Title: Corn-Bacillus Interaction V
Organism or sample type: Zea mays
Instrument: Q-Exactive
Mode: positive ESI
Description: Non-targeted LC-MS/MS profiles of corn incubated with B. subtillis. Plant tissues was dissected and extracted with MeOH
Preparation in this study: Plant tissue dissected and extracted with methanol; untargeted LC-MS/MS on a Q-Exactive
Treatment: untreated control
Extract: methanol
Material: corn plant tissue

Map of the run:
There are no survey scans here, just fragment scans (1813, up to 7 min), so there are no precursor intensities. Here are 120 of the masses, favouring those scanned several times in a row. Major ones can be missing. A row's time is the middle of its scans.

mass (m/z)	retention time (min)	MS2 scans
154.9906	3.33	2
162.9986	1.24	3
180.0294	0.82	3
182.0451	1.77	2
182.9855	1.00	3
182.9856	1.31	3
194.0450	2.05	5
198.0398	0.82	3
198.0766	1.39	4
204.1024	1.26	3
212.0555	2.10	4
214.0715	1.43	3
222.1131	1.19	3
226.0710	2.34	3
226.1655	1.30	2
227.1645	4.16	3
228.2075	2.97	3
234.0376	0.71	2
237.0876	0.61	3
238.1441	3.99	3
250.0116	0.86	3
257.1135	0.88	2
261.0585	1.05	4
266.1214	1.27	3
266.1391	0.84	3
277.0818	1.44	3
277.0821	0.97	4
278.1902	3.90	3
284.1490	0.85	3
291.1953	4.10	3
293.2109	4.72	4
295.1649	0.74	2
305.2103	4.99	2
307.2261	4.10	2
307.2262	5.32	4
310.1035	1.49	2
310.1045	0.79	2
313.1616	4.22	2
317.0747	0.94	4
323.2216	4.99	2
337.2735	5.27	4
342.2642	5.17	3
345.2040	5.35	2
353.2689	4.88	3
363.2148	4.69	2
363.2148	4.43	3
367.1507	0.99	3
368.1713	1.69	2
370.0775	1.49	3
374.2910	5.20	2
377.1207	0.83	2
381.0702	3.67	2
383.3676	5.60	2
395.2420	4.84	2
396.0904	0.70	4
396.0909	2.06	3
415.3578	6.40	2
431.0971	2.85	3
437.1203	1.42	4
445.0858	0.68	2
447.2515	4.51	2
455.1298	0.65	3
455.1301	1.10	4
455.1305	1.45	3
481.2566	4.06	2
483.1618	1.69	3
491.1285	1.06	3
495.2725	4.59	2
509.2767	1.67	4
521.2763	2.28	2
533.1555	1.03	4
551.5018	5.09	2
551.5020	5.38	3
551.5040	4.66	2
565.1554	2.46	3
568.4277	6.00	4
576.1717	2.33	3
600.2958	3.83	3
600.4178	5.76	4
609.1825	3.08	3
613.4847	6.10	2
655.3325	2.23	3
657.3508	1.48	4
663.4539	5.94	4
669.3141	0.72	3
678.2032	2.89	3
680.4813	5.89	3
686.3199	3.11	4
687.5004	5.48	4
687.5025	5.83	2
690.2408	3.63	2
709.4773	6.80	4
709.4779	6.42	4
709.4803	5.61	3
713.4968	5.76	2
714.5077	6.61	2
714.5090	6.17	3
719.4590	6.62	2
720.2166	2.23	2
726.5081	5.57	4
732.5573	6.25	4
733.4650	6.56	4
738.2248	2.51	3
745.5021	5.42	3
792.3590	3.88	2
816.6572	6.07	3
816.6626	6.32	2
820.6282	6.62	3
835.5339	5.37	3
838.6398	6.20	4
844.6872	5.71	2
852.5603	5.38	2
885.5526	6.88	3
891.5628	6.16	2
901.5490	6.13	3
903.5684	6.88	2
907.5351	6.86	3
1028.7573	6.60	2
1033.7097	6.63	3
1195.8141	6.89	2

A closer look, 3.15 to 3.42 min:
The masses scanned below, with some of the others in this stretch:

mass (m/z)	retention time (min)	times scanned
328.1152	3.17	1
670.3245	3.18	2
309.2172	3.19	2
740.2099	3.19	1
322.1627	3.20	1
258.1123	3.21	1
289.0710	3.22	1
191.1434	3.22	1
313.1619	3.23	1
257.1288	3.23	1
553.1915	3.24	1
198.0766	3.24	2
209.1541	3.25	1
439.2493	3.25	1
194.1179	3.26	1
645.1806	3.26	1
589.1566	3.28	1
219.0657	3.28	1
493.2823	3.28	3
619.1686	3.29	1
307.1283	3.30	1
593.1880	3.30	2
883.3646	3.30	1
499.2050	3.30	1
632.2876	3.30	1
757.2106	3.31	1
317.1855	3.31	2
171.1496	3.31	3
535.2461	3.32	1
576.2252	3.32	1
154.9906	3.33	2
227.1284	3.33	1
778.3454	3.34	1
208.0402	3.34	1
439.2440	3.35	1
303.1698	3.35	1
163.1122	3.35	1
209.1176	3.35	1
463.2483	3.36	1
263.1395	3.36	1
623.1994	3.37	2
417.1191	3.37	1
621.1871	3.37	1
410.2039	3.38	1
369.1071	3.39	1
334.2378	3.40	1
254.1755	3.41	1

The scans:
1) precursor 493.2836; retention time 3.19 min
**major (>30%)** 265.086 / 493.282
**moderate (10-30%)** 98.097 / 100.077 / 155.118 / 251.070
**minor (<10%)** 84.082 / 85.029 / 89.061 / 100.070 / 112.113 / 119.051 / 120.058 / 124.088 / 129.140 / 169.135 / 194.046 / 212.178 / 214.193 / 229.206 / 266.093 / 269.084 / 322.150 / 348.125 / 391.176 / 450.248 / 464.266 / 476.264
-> Tentatively O=C1C2c3cc(ccc3OC2c2ccc(O)cc2)C2CC(O)=NCCCN1CCCCNCCCN2 or a related isomer (C28H36N4O4, [M+H]+). Estimated probability 0.52. Likely class: 2-arylbenzofuran flavonoids.
Fragment ions: 493.282 precursor | 391.176 C22H23N4O3+ | 348.125 C21H18NO4+ | 266.093 C15H12N3O2+ | 265.086 C17H13O3+ | 251.070 C16H11O3+ | 155.118 C8H15N2O+ | 124.088 C6H10N3+ | 100.077 C5H10NO+ | 98.097 C6H12N+ | 85.029 C4H5O2+ | 84.082 C5H10N+
Candidates for C28H36N4O4 [M+H]+, with the chance of each: O=C1C2c3cc(ccc3OC2c2ccc(O)cc2)C2CC(O)=NCCCN1CCCCNCCCN2 37% | O=C1CC2NCCCCNCCCN(CCCN1)C(=O)C1c3cc2ccc3OC1c1ccc(O)cc1 8% | O=C1CC2NCCCNCCCCN(CCCN1)C(=O)C=Cc1ccc(O)c(c1)Oc1ccc2cc1 8% | O=C1CC2NCCCNCCCCN(CCCN1)C(=O)C1c3c(cccc32)OC1c1ccc(O)cc1 6% | not listed 41%

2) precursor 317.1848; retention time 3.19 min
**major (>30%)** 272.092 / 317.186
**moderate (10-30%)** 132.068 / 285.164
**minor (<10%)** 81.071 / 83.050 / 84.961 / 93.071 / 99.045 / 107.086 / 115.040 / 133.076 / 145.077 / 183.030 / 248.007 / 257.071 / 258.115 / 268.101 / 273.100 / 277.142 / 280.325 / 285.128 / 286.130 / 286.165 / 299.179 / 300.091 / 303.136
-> Small ions: 133.076 C8H9N2+, 115.040 C5H7O3+, 99.045 C5H7O2+.

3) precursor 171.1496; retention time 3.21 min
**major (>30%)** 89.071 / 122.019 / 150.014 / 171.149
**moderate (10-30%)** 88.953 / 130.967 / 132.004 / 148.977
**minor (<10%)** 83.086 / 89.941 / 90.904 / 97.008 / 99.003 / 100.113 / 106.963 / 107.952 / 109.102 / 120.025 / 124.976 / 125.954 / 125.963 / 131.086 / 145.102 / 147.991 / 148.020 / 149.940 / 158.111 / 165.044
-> Ion formula probably C9H19N2O+. This spectrum alone may not be enough to confirm it. Some main peaks are unassigned, so the spectrum may be mixed.

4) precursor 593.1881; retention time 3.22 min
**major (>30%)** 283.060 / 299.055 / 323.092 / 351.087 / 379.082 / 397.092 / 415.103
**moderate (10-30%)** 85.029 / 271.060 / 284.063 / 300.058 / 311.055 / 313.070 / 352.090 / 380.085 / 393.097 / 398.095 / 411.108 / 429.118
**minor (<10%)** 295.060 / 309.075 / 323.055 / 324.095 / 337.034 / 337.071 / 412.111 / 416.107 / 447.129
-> Ion C28H33O14+, likely [M+H]+ of C28H32O14; structure open. Estimated probability 0.99.
Fragment ions: 447.129 C22H23O10+ | 429.118 C22H21O9+ | 415.103 C21H19O9+ | 411.108 C22H19O8+ | 397.092 C21H17O8+ | 351.087 C20H15O6+ | 337.071 C19H13O6+ | 323.092 C19H15O5+ | 323.055 C18H11O6+ | 313.070 C17H13O6+ | 311.055 C17H11O6+ | 309.075 C18H13O5+ | 299.055 C16H11O6+ | 295.060 C17H11O5+ | 283.060 C16H11O5+ | 271.060 C15H11O5+ | 85.029 C4H5O2+

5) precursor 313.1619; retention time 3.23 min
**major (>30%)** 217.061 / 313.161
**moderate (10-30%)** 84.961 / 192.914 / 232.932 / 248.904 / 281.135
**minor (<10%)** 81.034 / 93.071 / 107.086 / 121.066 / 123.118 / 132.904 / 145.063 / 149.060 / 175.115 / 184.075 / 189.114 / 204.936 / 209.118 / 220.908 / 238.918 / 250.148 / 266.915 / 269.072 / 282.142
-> Ion C14H26NaO6+, likely [M+Na]+ of C14H26O6; structure open.

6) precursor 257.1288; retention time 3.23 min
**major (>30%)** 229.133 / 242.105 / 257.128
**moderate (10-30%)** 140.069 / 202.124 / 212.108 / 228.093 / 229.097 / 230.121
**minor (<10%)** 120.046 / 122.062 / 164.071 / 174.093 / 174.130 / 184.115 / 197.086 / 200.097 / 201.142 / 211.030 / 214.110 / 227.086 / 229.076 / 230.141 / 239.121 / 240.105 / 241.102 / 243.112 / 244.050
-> Ion formula probably C15H17N2O2+. This scan alone may not settle the call. Estimated probability 0.90.
Fragment ions: 257.128 precursor | 243.112 C14H15N2O2+ | 242.105 C14H14N2O2+• | 229.133 C14H17N2O+ | 229.097 C13H13N2O2+ | 212.108 C14H14NO+ | 202.124 C13H16NO+ | 164.071 C9H10NO2+

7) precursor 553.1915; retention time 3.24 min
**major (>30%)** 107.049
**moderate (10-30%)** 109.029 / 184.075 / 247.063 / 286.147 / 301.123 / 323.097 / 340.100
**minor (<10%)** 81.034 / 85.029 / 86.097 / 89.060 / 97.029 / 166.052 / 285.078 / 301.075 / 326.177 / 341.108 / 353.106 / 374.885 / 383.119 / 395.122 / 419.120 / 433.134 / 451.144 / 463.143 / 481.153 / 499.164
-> Ion C26H33O13+, likely [M+H]+ of C26H32O13; structure open. Estimated probability 0.73.
Fragment ions: 463.143 C19H27O13+ | 451.144 C18H27O13+ | 433.134 C18H25O12+ | 419.120 C17H23O12+ | 383.119 C14H23O12+ | 353.106 C13H21O11+ | 341.108 C12H21O11+ | 323.097 C12H19O10+ | 301.123 C21H17O2+ | 301.075 C9H17O11+ | 109.029 C6H5O2+ | 107.049 C7H7O+ | 97.029 C5H5O2+ | 89.060 C4H9O2+ | 85.029 C4H5O2+ | 81.034 C5H5O+

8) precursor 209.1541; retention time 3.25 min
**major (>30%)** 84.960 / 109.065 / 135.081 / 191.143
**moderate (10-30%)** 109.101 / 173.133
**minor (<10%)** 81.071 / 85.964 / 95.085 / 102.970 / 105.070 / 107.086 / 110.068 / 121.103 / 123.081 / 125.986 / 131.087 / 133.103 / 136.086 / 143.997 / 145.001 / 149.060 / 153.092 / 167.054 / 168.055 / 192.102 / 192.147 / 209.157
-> Ion C13H21O2+, likely [M+H]+ of C13H20O2; structure open. Estimated probability 0.83.
Fragment ions: 191.143 C13H19O+ | 173.133 C13H17+ | 153.092 C9H13O2+ | 135.081 C9H11O+ | 123.081 C8H11O+ | 109.101 C8H13+ | 109.065 C7H9O+ | 107.086 C8H11+ | 105.070 C8H9+ | 95.085 C7H11+

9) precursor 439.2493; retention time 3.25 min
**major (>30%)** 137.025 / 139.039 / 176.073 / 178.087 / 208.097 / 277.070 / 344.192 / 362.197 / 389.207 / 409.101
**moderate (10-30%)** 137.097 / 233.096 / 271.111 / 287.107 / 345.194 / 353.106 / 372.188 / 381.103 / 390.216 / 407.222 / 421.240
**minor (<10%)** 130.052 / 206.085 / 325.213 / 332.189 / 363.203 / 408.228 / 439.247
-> Neutral losses: H2O to 421.240, CH4O to 407.222.

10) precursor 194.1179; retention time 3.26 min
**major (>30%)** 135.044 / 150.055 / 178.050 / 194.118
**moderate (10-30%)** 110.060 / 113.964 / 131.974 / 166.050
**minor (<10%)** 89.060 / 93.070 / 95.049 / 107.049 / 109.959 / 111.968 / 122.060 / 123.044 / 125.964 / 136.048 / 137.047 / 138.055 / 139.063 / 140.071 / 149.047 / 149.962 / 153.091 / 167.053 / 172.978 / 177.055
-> Ion C11H16NO2+, likely [M+H]+ of C11H15NO2; structure open.

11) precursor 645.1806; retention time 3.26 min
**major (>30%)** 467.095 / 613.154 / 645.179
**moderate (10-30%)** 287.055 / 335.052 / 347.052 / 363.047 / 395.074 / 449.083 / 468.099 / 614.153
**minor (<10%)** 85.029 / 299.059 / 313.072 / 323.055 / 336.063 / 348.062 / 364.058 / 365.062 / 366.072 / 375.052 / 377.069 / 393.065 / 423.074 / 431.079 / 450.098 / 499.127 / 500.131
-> Ion formula probably C29H34NaO15+. Estimated probability 0.51.
Fragment ions: 645.179 precursor | 613.154 C28H30NaO14+ | 467.095 C22H20NaO10+ | 450.098 C15H23NaO14+• | 449.083 C22H18NaO9+ | 431.079 C15H20NaO13+ | 423.074 C13H20NaO14+ | 365.062 C18H14NaO7+ | 363.047 C18H12NaO7+ | 347.052 C18H12NaO6+ | 336.063 C19H12O6+• | 335.052 C17H12NaO6+ | 299.059 C7H16NaO11+ | 287.055 C15H11O6+ | 85.029 C4H5O2+

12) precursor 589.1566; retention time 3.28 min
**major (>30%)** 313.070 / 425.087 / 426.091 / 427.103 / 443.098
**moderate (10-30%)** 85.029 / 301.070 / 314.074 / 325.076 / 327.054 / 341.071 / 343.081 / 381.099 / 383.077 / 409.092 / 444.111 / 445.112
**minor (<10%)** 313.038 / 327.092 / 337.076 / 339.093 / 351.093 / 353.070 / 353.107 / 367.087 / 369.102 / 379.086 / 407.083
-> Ion formula probably C28H29O14+. Estimated probability 0.81.
Fragment ions: 445.112 C22H21O10+ | 443.098 C22H19O10+ | 427.103 C22H19O9+ | 425.087 C22H17O9+ | 409.092 C22H17O8+ | 407.083 C15H19O13+ | 383.077 C20H15O8+ | 381.099 C21H17O7+ | 379.086 C14H19O12+ | 369.102 C13H21O12+ | 367.087 C13H19O12+ | 353.107 C13H21O11+ | 353.070 C12H17O12+ | 351.093 C13H19O11+ | 343.081 C18H15O7+ | 341.071 C11H17O12+ | 339.093 C12H19O11+ | 337.076 C12H17O11+ | 327.092 C11H19O11+ | 327.054 C10H15O12+ | 325.076 C11H17O11+ | 313.070 C17H13O6+ | 301.070 C16H13O6+ | 85.029 C4H5O2+

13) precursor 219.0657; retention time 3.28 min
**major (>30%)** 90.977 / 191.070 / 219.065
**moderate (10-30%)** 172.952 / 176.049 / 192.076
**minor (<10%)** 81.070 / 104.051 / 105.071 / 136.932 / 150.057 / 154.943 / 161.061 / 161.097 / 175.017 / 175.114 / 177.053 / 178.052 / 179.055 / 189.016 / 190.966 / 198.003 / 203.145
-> Ion C12H11O4+, likely [M+H]+ of C12H10O4; structure open. This scan alone may not settle the call. Estimated probability 0.90.
Fragment ions: 219.065 precursor | 191.070 C11H11O3+
Candidates for C12H10O4 [M+H]+, with the chance of each: 4-hydroxy-7-methoxy-3-methylnaphthalene-1,2-dione, COc1ccc2c(c1)C(=O)C(=O)C(C)=C2O 7% | 5-hydroxy-2-methoxy-7-methylnaphthalene-1,4-dione, COC1=CC(=O)c2c(O)cc(C)cc2C1=O 4% | 8-Hydroxy-2-methoxy-6-methyl-1,4-naphthoquinone, COC1=CC(=O)c2cc(C)cc(O)c2C1=O 4% | not listed 85%

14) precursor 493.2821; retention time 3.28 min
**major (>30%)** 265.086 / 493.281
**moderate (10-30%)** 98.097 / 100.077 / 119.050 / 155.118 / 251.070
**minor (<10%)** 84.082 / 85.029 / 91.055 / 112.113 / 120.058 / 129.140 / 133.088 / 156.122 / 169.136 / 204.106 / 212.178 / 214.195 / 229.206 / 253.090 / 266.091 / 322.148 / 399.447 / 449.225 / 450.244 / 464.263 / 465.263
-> Tentatively O=C1C2c3cc(ccc3OC2c2ccc(O)cc2)C2CC(O)=NCCCN1CCCCNCCCN2 or a related isomer (C28H36N4O4, [M+H]+). Estimated probability 0.51. Likely class: 2-arylbenzofuran flavonoids. This scan alone may not settle the call.
Fragment ions: 493.281 precursor | 265.086 C17H13O3+ | 251.070 C16H11O3+ | 155.118 C8H15N2O+ | 100.077 C5H10NO+ | 98.097 C6H12N+ | 91.055 C7H7+ | 85.029 C4H5O2+ | 84.082 C5H10N+
Candidates for C28H36N4O4 [M+H]+, with the chance of each: O=C1C2c3cc(ccc3OC2c2ccc(O)cc2)C2CC(O)=NCCCN1CCCCNCCCN2 30% | O=C1CC2NCCCCNCCCN(CCCN1)C(=O)C1c3cc2ccc3OC1c1ccc(O)cc1 7% | O=C1CC2NCCCNCCCCN(CCCN1)C(=O)C=Cc1ccc(O)c(c1)Oc1ccc2cc1 6% | O=C1CC2NCCCNCCCCN(CCCN1)C(=O)C1c3c(cccc32)OC1c1ccc(O)cc1 5% | not listed 52%

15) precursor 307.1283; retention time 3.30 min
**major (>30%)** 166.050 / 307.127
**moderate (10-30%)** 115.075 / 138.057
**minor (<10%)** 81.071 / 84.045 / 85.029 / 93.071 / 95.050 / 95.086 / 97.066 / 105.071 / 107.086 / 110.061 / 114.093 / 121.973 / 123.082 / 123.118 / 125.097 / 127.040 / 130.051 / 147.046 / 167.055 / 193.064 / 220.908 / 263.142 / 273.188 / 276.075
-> Candidate ion formulas, none certain: C15H19N2O5+, score 0.51. If right, neutral C15H18N2O5, [M+H]+. Assuming C15H19N2O5+: assigned product ions: 193.064 C14H9O+, 166.050 C8H8NO3+, 127.040 C6H7O3+, 115.075 C6H11O2+, 107.086 C8H11+, 97.066 C6H9O+, 95.086 C7H11+, 95.050 C6H7O+, 93.071 C7H9+, 85.029 C4H5O2+, 84.045 C4H6NO+, 81.071 C6H9+.

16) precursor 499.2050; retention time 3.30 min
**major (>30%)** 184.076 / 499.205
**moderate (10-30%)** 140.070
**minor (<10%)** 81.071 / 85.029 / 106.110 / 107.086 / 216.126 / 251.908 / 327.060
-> Small ions: 107.086 C8H11+, 85.029 C4H5O2+, 81.071 C6H9+. Candidate ion formulas, none certain: C30H31N2O3S+, score 0.13.

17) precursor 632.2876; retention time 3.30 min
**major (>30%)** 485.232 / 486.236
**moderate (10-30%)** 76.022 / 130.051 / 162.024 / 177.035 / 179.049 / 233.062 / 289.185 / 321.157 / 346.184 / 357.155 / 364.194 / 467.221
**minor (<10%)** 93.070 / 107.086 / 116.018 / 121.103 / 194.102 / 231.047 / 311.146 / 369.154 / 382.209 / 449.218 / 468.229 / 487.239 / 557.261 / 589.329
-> Ion C28H46N3O11S+, likely [M+H]+ of C28H45N3O11S; structure open. This scan alone may not settle the call. Estimated probability 0.75.
Fragment ions: 485.232 C23H37N2O7S+ | 467.221 C23H35N2O6S+ | 382.209 C16H32NO9+ | 369.154 C18H25O8+ | 364.194 C20H30NO3S+ | 357.155 C17H25O8+ | 321.157 C17H23NO5+• | 289.185 C15H29O3S+ | 194.102 C7H16NO5+ | 177.035 C8H7N3S+• | 162.024 C8H6N2S+• | 107.086 C8H11+ | 93.070 C7H9+ | 76.022 C2H6NS+

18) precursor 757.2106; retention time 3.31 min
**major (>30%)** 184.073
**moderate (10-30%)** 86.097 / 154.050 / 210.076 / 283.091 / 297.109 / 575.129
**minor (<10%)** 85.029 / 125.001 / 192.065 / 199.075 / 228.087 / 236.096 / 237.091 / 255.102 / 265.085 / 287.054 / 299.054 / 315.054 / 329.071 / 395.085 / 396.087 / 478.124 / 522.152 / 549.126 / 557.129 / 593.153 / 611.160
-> Small ions: 154.050 C7H8NO3+, 86.097 C5H12N+, 85.029 C4H5O2+. Candidate ion formulas, none certain: C32H41N2O17S+, score 0.21.

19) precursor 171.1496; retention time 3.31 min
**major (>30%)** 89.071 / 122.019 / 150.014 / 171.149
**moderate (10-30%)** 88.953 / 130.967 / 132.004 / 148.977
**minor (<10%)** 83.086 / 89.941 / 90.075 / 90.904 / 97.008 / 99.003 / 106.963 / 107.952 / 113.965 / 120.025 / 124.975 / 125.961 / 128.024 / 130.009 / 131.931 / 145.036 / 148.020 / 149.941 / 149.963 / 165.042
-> Ion formula probably C9H19N2O+. This spectrum alone may not be enough to confirm it. Some main peaks are unassigned, so the spectrum may be mixed.

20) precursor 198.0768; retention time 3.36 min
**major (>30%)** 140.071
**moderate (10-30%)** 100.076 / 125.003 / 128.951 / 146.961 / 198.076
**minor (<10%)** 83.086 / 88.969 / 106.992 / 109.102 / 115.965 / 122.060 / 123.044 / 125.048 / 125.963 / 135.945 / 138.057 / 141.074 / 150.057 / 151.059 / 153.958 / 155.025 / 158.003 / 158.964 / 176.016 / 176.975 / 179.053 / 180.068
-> Ion formula probably C9H12NO4+. This spectrum alone may not be enough to confirm it. Estimated probability 0.76.
Fragment ions: 198.076 precursor | 140.071 C7H10NO2+ | 123.044 C7H7O2+ | 122.060 C7H8NO+ | 100.076 C5H10NO+
Candidates for C9H11NO4 [M+H]+, with the chance of each: 2-hydroxy-N-(2-hydroxy-4-methoxyphenyl)acetamide, COc1ccc(NC(=O)CO)c(O)c1 12% | not listed 88%

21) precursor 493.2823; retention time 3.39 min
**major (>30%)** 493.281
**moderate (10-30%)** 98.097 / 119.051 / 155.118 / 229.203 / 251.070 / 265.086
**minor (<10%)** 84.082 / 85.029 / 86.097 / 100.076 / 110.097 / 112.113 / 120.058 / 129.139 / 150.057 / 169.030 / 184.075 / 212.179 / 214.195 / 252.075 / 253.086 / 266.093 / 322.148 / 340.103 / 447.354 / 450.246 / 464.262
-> Tentatively O=C1C2c3cc(ccc3OC2c2ccc(O)cc2)C2CC(O)=NCCCN1CCCCNCCCN2 or a related isomer (C28H36N4O4, [M+H]+). Estimated probability 0.51. Likely class: 2-arylbenzofuran flavonoids.
Fragment ions: 493.281 precursor | 266.093 C15H12N3O2+ | 265.086 C17H13O3+ | 253.086 C16H13O3+ | 251.070 C16H11O3+ | 229.203 C11H25N4O+ | 155.118 C8H15N2O+ | 129.139 C7H17N2+ | 120.058 C8H8O+• | 110.097 C7H12N+ | 100.076 C5H10NO+ | 98.097 C6H12N+ | 86.097 C5H12N+ | 85.029 C4H5O2+ | 84.082 C5H10N+
Candidates for C28H36N4O4 [M+H]+, with the chance of each: O=C1C2c3cc(ccc3OC2c2ccc(O)cc2)C2CC(O)=NCCCN1CCCCNCCCN2 35% | O=C1CC2NCCCNCCCCN(CCCN1)C(=O)C=Cc1ccc(O)c(c1)Oc1ccc2cc1 12% | O=C1CC2NCCCNCCCCN(CCCN1)C(=O)C1c3c(cccc32)OC1c1ccc(O)cc1 11% | O=C1CC2NCCCCNCCCN(CCCN1)C(=O)C1c3cc2ccc3OC1c1ccc(O)cc1 6% | not listed 36%

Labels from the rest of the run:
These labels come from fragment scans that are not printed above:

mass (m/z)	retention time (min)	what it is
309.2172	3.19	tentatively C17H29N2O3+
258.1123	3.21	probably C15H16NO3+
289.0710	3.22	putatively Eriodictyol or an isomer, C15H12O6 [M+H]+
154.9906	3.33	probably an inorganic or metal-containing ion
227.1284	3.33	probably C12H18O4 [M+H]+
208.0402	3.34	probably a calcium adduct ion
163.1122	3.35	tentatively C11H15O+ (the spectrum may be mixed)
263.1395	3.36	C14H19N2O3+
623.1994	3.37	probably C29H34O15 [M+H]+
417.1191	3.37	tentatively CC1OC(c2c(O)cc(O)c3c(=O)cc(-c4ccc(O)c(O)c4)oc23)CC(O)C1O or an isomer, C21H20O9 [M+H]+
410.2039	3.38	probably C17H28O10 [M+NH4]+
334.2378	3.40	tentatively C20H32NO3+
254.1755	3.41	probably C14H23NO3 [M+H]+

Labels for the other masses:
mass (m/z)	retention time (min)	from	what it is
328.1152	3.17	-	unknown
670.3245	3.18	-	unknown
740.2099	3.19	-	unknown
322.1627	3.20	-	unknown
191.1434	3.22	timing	probably [M+H-H2O]+ of the molecule that gives 209.1541 (C13H20O2)
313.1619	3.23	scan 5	probably C14H26O6 [M+Na]+
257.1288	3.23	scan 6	tentatively C15H17N2O2+
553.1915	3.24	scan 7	probably C26H32O13 [M+H]+
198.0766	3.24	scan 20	tentatively C9H12NO4+
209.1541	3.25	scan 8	probably C13H20O2 [M+H]+
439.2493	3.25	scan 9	unknown
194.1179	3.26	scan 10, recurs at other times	probably C11H15NO2 [M+H]+ (perhaps background, or a peak's tail)
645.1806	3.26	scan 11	tentatively C29H34NaO15+
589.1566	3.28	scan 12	tentatively C28H29O14+
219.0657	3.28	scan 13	probably C12H10O4 [M+H]+
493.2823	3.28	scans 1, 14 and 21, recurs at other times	tentatively O=C1C2c3cc(ccc3OC2c2ccc(O)cc2)C2CC(O)=NCCCN1CCCCNCCCN2 or an isomer, C28H36N4O4 [M+H]+ (perhaps background, or a peak's tail)
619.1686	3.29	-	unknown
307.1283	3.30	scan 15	unknown
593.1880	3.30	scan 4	probably C28H32O14 [M+H]+
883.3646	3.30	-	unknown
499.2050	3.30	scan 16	unknown
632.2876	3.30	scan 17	probably C28H45N3O11S [M+H]+
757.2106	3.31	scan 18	unknown
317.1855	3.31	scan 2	unknown
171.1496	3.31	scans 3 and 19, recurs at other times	tentatively C9H19N2O+ (the spectrum may be mixed) (perhaps background, or a peak's tail)
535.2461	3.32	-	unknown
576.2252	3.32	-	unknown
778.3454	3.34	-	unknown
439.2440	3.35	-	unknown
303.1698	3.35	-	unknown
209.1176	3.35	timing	probably [M+H-H2O]+ of the molecule that gives 227.1284 (C12H18O4)
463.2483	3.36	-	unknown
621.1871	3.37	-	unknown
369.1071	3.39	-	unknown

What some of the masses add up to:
- At 3.25 min, 2 masses probably come from one molecule, C13H20O2: 209.1541 [M+H]+ and 191.1434 [M+H-H2O]+.
- At 3.33 min, 2 masses probably come from one molecule, C12H18O4: 227.1284 [M+H]+ and 209.1176 [M+H-H2O]+.